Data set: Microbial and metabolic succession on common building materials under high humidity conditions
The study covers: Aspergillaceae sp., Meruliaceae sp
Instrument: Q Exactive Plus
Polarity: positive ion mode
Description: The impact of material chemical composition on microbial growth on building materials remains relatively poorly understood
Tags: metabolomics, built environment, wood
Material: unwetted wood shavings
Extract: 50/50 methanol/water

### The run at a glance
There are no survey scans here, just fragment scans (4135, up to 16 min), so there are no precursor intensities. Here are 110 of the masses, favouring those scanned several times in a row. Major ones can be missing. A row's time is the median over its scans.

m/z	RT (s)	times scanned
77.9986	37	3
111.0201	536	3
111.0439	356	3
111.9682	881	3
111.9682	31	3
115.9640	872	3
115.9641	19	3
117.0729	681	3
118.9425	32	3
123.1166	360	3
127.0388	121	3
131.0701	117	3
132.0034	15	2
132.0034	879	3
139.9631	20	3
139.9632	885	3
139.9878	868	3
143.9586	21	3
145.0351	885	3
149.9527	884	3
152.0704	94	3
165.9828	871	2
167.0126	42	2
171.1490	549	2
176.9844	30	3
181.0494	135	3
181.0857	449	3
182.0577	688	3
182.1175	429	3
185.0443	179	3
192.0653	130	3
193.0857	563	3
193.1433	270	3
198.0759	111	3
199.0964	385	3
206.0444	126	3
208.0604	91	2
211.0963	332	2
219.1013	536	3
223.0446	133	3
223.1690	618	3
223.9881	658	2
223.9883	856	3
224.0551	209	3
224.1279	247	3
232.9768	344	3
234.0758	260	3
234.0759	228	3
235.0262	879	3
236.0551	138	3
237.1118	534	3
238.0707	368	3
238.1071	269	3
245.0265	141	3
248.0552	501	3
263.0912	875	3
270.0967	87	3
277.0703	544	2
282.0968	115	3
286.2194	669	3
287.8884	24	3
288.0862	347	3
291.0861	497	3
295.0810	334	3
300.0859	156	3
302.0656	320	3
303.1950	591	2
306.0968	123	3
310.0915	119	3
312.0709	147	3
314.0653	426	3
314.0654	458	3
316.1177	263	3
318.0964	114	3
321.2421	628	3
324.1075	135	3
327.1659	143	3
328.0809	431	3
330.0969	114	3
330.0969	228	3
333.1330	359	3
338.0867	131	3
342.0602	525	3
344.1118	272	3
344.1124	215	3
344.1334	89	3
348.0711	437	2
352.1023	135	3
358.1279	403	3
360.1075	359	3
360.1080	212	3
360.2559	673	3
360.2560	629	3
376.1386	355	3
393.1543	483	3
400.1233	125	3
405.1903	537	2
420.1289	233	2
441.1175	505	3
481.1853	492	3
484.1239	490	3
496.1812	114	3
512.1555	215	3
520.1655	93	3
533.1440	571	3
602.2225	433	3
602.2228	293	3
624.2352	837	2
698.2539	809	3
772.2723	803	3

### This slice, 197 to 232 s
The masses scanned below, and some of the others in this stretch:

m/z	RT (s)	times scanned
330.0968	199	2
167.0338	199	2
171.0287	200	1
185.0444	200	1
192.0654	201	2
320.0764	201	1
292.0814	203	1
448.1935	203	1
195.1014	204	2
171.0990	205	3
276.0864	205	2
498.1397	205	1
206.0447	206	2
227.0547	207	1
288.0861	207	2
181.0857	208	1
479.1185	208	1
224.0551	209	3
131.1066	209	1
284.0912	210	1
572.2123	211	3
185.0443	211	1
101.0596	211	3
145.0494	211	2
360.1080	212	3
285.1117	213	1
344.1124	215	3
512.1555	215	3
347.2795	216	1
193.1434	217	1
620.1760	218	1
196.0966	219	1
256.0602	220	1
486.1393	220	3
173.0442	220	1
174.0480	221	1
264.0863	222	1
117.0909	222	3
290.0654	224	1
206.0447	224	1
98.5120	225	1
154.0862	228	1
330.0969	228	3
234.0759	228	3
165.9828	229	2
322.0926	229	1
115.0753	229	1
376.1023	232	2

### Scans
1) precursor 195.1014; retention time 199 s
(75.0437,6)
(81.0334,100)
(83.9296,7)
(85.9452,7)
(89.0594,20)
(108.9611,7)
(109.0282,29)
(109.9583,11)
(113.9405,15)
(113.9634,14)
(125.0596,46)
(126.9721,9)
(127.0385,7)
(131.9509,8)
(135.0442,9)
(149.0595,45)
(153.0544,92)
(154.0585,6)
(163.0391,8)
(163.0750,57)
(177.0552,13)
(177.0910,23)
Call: C11H15O3+; most likely C11H14O3 as [M+H]+. No structure assigned.
Peak assignments:
- 177.0910: C11H13O2+ (H2O lost)
- 163.0750: C10H11O2+ (CH4O lost)
- 153.0544: C8H9O3+ (C3H6 lost)
- 149.0595: C9H9O2+ (C2H6O lost)
- 135.0442: C8H7O2+ (C3H8O lost)
- 127.0385: C6H7O3+ (C5H8 lost)
- 125.0596: C7H9O2+ (C4H6O lost)
- 109.0282: C6H5O2+ (C5H10O lost)
- 81.0334: C5H5O+
- 75.0437: C3H7O2+

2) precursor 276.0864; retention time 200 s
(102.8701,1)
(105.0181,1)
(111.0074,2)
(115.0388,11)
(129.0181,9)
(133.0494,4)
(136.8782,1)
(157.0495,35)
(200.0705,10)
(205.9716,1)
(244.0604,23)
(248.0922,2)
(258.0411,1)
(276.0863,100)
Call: Best ion formula, uncertain: C14H14NO5+.
Peak assignments:
- 276.0863: precursor
- 248.0922: C13H14NO4+ (CO lost)
- 244.0604: C13H10NO4+ (CH4O lost)
- 200.0705: C12H10NO2+ (C2H4O3 lost)
- 157.0495: C7H9O4+
- 133.0494: C5H9O4+
- 129.0181: C5H5O4+
- 115.0388: C5H7O3+
- 111.0074: C5H3O3+

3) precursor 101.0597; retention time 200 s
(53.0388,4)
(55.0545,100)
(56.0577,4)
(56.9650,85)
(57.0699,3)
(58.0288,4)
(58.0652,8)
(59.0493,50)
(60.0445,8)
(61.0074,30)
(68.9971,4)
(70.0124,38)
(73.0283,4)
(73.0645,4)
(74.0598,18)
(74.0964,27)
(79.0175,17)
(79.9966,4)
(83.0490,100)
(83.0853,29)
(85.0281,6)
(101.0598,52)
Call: C5H9O2+; most likely C5H8O2 as [M+H]+. No structure assigned.
Candidates for C5H8O2 [M+H]+, with the chance of each:
- Acetylacetone, CC(=O)CC(C)=O, p=0.13
- 4-Oxopentanal, CC(=O)CCC=O, p=0.11
- Glutaraldehyde, O=CCCCC=O, p=0.07
- 5-valerolactone, O=C1CCCCO1, p=0.06
- other, p=0.63
Peak assignments:
- 101.0598: precursor
- 85.0281: C4H5O2+ (CH4 lost)
- 83.0490: C5H7O+ (H2O lost)
- 73.0645: C4H9O+ (CO lost)
- 73.0283: C3H5O2+ (C2H4 lost)
- 59.0493: C3H7O+ (C2H2O lost)
- 55.0545: C4H7+ (CH2O2 lost)
- 53.0388: C4H5+ (CH4O2 lost)

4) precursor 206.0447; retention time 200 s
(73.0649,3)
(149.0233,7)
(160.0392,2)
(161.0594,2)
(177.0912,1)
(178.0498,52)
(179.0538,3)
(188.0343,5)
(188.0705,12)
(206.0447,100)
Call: C10H8NO4+; most likely C10H7NO4 as [M+H]+. No structure assigned.
Peak assignments:
- 206.0447: precursor
- 188.0343: C10H6NO3+ (H2O lost)
- 178.0498: C9H8NO3+ (CO lost)
- 149.0233: C8H5O3+ (C2H3NO lost)

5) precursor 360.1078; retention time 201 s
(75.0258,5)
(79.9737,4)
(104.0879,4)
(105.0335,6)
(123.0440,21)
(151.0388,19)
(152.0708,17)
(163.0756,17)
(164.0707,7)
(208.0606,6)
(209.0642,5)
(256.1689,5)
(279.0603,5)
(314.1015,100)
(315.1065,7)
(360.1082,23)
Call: C18H18NO7+; most likely C18H17NO7 as [M+H]+. No structure assigned.
Peak assignments:
- 360.1082: precursor
- 314.1015: C17H16NO5+ (CH2O2 lost)
- 208.0606: C10H10NO4+
- 164.0707: C9H10NO2+
- 163.0756: C10H11O2+
- 152.0708: C8H10NO2+
- 151.0388: C8H7O3+
- 123.0440: C7H7O2+
- 105.0335: C7H5O+

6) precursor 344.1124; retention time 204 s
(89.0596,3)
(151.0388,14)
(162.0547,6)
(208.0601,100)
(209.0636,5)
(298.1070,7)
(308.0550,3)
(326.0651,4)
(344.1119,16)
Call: C18H18NO6+; most likely C18H17NO6 as [M+H]+. No structure assigned.
Peak assignments:
- 344.1119: precursor
- 298.1070: C17H16NO4+ (CH2O2 lost)
- 208.0601: C10H10NO4+
- 162.0547: C9H8NO2+
- 151.0388: C8H7O3+

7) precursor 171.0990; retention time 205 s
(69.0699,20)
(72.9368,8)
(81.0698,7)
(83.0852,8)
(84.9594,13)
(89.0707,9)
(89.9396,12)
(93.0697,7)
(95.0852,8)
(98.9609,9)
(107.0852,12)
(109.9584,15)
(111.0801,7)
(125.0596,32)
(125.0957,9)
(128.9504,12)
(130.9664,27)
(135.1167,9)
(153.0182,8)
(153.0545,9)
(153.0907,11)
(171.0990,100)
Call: Ion formula C7H16NaO3+; adduct and structure open. This ion alone may not settle the call.

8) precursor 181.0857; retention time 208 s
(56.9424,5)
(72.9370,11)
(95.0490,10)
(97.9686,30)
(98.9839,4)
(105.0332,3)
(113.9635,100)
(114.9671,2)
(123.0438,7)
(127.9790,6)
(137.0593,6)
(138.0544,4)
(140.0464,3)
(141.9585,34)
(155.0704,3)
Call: Ion formula C10H13O3+; adduct and structure open. Much of the strong signal is not assigned to this ion.

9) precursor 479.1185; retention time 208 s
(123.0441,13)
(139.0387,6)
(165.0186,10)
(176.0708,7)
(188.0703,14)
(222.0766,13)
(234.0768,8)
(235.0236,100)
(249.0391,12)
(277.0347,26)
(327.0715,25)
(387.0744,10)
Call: Best ion formula, uncertain: C22H23O12+.
Peak assignments:
- 327.0715: C14H15O9+
- 277.0347: C13H9O7+
- 249.0391: C12H9O6+
- 235.0236: C11H7O6+
- 165.0186: C8H5O4+
- 139.0387: C7H7O3+
- 123.0441: C7H7O2+

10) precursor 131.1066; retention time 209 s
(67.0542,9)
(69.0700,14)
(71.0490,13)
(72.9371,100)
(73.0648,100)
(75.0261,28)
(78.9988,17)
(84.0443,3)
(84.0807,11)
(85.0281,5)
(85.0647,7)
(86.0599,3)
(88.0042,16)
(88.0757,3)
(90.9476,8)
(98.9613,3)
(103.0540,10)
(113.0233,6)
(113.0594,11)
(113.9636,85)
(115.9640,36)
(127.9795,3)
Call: Low-mass fragments fit 85.0647 C5H9O+, 84.0807 C5H10N+, 73.0648 C4H9O+, 71.0490 C4H7O+, 69.0700 C5H9+. No formula scored well. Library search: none.

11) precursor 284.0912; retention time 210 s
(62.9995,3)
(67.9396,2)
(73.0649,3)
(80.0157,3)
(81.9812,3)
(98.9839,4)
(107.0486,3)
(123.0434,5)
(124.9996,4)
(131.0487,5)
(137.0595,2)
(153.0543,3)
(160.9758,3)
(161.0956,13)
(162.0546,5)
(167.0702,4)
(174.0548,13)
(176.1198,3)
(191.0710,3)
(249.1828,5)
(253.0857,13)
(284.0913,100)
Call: C16H14NO4+; most likely C16H13NO4 as [M+H]+. No structure assigned.

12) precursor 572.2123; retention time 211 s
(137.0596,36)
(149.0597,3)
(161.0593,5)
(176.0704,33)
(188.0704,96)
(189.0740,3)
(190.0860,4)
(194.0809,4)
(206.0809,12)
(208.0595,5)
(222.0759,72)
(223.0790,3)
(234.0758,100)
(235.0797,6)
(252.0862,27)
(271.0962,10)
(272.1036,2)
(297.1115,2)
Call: Formula candidates: C29H34NO11+ 0.77. Assuming C29H34NO11+: assigned product ions: 271.0962 C16H15O4+, 252.0862 C12H14NO5+, 234.0758 C12H12NO4+, 222.0759 C11H12NO4+, 208.0595 C10H10NO4+, 206.0809 C11H12NO3+, 190.0860 C11H12NO2+, 188.0704 C11H10NO2+, 176.0704 C10H10NO2+, 161.0593 C10H9O2+, 137.0596 C8H9O2+. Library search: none.

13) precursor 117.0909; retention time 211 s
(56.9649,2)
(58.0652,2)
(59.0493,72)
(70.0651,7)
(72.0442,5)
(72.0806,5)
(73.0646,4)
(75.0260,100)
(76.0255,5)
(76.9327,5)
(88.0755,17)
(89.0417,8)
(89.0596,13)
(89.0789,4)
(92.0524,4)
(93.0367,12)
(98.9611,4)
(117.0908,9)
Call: Ion formula C6H13O2+; adduct and structure open. A better scan would help confirm this. Much of the strong signal is not assigned to this ion.

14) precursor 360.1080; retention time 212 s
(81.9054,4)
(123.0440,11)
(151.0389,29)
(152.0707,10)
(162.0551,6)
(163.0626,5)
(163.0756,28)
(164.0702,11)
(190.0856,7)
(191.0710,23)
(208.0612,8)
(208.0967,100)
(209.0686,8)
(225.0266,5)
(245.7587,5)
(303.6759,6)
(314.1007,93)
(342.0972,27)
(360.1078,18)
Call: Ion formula C18H18NO7+; adduct and structure open.
Peak assignments:
- 360.1078: precursor
- 342.0972: C18H16NO6+ (H2O lost)
- 314.1007: C17H16NO5+ (CH2O2 lost)
- 208.0967: C11H14NO3+
- 208.0612: C10H10NO4+
- 191.0710: C11H11O3+
- 190.0856: C11H12NO2+
- 164.0702: C9H10NO2+
- 163.0756: C10H11O2+
- 162.0551: C9H8NO2+
- 152.0707: C8H10NO2+
- 151.0389: C8H7O3+
- 123.0440: C7H7O2+

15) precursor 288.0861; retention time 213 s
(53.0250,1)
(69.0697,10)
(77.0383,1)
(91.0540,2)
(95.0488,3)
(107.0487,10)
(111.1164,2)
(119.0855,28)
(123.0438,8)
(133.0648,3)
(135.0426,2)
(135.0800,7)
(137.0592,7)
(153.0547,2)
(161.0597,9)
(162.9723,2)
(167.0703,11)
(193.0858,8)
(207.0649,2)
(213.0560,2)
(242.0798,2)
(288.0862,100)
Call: Best ion formula, uncertain: C15H14NO5+.
Peak assignments:
- 288.0862: precursor
- 242.0798: C14H12NO3+ (CH2O2 lost)
- 207.0649: C11H11O4+ (C4H3NO lost)
- 167.0703: C9H11O3+
- 161.0597: C10H9O2+
- 153.0547: C8H9O3+
- 137.0592: C8H9O2+
- 135.0800: C9H11O+
- 133.0648: C9H9O+
- 123.0438: C7H7O2+
- 119.0855: C9H11+
- 107.0487: C7H7O+
- 95.0488: C6H7O+
- 91.0540: C7H7+
- 77.0383: C6H5+
- 69.0697: C5H9+

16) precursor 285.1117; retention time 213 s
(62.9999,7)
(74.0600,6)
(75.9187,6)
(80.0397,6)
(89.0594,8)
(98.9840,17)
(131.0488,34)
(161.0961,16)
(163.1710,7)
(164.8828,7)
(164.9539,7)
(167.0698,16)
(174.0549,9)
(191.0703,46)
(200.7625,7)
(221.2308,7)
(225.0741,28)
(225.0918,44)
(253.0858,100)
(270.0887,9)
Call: Ion formula C17H17O4+; adduct and structure open.
Peak assignments:
- 253.0858: C16H13O3+ (CH4O lost)
- 225.0918: C15H13O2+ (C2H4O2 lost)
- 191.0703: C11H11O3+ (C6H6O lost)
- 167.0698: C9H11O3+
- 161.0961: C11H13O+
- 131.0488: C9H7O+

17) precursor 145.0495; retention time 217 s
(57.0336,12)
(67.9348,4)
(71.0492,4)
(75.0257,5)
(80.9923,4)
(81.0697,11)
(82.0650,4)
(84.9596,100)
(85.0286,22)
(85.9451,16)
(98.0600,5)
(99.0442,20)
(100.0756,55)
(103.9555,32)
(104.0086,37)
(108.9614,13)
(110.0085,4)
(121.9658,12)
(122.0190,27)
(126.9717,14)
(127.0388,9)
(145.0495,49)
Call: Best ion formula, uncertain: C6H9O4+. Much of the strong signal is not assigned to this ion.

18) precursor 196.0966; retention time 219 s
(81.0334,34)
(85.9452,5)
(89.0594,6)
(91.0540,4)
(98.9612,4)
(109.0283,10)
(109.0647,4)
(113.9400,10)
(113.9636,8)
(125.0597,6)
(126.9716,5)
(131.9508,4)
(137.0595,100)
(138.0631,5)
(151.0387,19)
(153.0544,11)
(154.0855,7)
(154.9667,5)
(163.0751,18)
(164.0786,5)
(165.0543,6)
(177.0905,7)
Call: Tentative: N-Acetyldopamine (C10H13NO3, [M+H]+), CC(=O)NCCc1ccc(O)c(O)c1, or a close isomer.
Peak assignments:
- 154.0855: C8H12NO2+ (C2H2O lost)
- 151.0387: C8H7O3+ (C2H7N lost)
- 137.0595: C8H9O2+ (C2H5NO lost)
- 109.0647: C7H9O+ (C3H5NO2 lost)
- 109.0283: C6H5O2+ (C4H9NO lost)
- 91.0540: C7H7+
- 89.0594: C4H9O2+
- 81.0334: C5H5O+

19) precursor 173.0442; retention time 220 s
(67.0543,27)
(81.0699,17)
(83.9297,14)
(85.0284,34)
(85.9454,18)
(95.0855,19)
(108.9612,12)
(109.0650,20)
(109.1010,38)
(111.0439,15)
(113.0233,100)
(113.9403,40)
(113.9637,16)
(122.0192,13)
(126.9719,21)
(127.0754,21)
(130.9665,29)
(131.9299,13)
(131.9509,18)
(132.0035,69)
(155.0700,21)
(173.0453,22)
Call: Best ion formula, uncertain: C7H9O5+. This spectrum alone may not be enough to confirm it. Much of the strong signal is not assigned to this ion.

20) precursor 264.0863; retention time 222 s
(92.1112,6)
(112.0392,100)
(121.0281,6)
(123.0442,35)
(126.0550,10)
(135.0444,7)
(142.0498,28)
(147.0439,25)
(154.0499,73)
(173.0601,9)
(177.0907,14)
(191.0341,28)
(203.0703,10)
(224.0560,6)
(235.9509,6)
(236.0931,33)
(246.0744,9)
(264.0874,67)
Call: C13H14NO5+; most likely C13H13NO5 as [M+H]+. No structure assigned.
Peak assignments:
- 264.0874: precursor
- 224.0560: C10H10NO5+ (C3H4 lost)
- 203.0703: C12H11O3+ (CH3NO2 lost)
- 191.0341: C10H7O4+ (C3H7NO lost)
- 177.0907: C11H13O2+ (C2HNO3 lost)
- 173.0601: C11H9O2+ (C2H5NO3 lost)
- 154.0499: C7H8NO3+
- 147.0439: C9H7O2+
- 142.0498: C6H8NO3+
- 135.0444: C8H7O2+
- 126.0550: C6H8NO2+
- 123.0442: C7H7O2+
- 121.0281: C7H5O2+
- 112.0392: C5H6NO2+

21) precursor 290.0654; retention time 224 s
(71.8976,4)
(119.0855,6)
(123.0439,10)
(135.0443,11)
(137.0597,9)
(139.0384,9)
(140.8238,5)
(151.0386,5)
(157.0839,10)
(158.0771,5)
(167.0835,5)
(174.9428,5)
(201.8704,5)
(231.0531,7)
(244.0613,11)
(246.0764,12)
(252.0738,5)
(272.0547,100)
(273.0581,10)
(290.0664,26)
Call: C14H12NO6+; most likely C14H11NO6 as [M+H]+. No structure assigned.
Peak assignments:
- 290.0664: precursor
- 272.0547: C14H10NO5+ (H2O lost)
- 246.0764: C13H12NO4+ (CO2 lost)
- 244.0613: C13H10NO4+ (CH2O2 lost)
- 151.0386: C8H7O3+
- 139.0384: C7H7O3+
- 137.0597: C8H9O2+
- 135.0443: C8H7O2+
- 123.0439: C7H7O2+

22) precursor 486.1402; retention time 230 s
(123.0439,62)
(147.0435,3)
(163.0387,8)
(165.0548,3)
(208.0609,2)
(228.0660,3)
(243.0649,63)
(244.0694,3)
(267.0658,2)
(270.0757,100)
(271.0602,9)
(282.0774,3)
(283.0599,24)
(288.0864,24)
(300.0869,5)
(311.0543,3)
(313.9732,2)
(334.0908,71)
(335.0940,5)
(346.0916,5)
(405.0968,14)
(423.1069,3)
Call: C24H24NO10+; most likely C24H23NO10 as [M+H]+. No structure assigned.
Peak assignments:
- 405.0968: C23H17O7+
- 346.0916: C17H16NO7+
- 334.0908: C16H16NO7+
- 300.0869: C16H14NO5+
- 288.0864: C15H14NO5+
- 283.0599: C16H11O5+
- 271.0602: C15H11O5+
- 270.0757: C15H12NO4+
- 243.0649: C14H11O4+
- 163.0387: C9H7O3+
- 123.0439: C7H7O2+

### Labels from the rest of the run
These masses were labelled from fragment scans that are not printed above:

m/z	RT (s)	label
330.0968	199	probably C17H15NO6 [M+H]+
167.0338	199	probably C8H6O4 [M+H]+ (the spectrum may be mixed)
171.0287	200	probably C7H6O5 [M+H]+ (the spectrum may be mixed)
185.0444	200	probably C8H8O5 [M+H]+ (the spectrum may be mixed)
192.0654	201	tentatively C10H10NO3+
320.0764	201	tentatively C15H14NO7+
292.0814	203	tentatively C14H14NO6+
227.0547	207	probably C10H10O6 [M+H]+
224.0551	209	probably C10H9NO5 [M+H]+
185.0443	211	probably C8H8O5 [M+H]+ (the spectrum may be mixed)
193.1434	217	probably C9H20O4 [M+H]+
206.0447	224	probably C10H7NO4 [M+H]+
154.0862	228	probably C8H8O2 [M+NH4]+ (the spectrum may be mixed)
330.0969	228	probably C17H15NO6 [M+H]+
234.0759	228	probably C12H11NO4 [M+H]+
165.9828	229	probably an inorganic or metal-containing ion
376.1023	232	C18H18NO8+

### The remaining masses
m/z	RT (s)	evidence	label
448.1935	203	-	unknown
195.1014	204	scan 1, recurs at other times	probably C11H14O3 [M+H]+ (perhaps background, or a peak's tail)
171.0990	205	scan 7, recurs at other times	probably C7H16NaO3+ (perhaps background, or a peak's tail)
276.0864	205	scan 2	tentatively C14H14NO5+
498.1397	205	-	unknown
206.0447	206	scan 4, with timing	probably [M+H-H2O]+ of the molecule that gives 224.0551 (C10H9NO5)
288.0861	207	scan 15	tentatively C15H14NO5+
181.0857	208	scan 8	probably C10H13O3+ (the spectrum may be mixed)
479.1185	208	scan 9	tentatively C22H23O12+
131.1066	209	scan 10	unknown
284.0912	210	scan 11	probably C16H13NO4 [M+H]+
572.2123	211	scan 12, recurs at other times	unknown (perhaps background, or a peak's tail)
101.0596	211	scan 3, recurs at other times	probably C5H8O2 [M+H]+ (perhaps background, or a peak's tail)
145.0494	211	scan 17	tentatively C6H9O4+ (the spectrum may be mixed)
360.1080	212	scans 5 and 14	probably C18H17NO7 [M+H]+
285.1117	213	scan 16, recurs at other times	C17H17O4+ (perhaps background, or a peak's tail)
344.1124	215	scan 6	probably C18H17NO6 [M+H]+
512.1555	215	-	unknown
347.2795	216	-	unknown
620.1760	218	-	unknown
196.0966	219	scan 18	tentatively N-Acetyldopamine or an isomer, C10H13NO3 [M+H]+
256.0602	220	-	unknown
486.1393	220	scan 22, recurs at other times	probably C24H23NO10 [M+H]+ (perhaps background, or a peak's tail)
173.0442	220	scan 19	tentatively C7H9O5+ (the spectrum may be mixed)
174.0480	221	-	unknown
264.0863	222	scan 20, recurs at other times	probably C13H13NO5 [M+H]+ (perhaps background, or a peak's tail)
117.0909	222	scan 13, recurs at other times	probably C6H13O2+ (the spectrum may be mixed) (perhaps background, or a peak's tail)
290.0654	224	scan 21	probably C14H11NO6 [M+H]+
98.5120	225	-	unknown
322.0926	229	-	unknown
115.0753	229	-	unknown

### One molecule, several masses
- At 209 s, 2 masses probably come from one molecule, C10H9NO5: 224.0551 [M+H]+ and 206.0447 [M+H-H2O]+.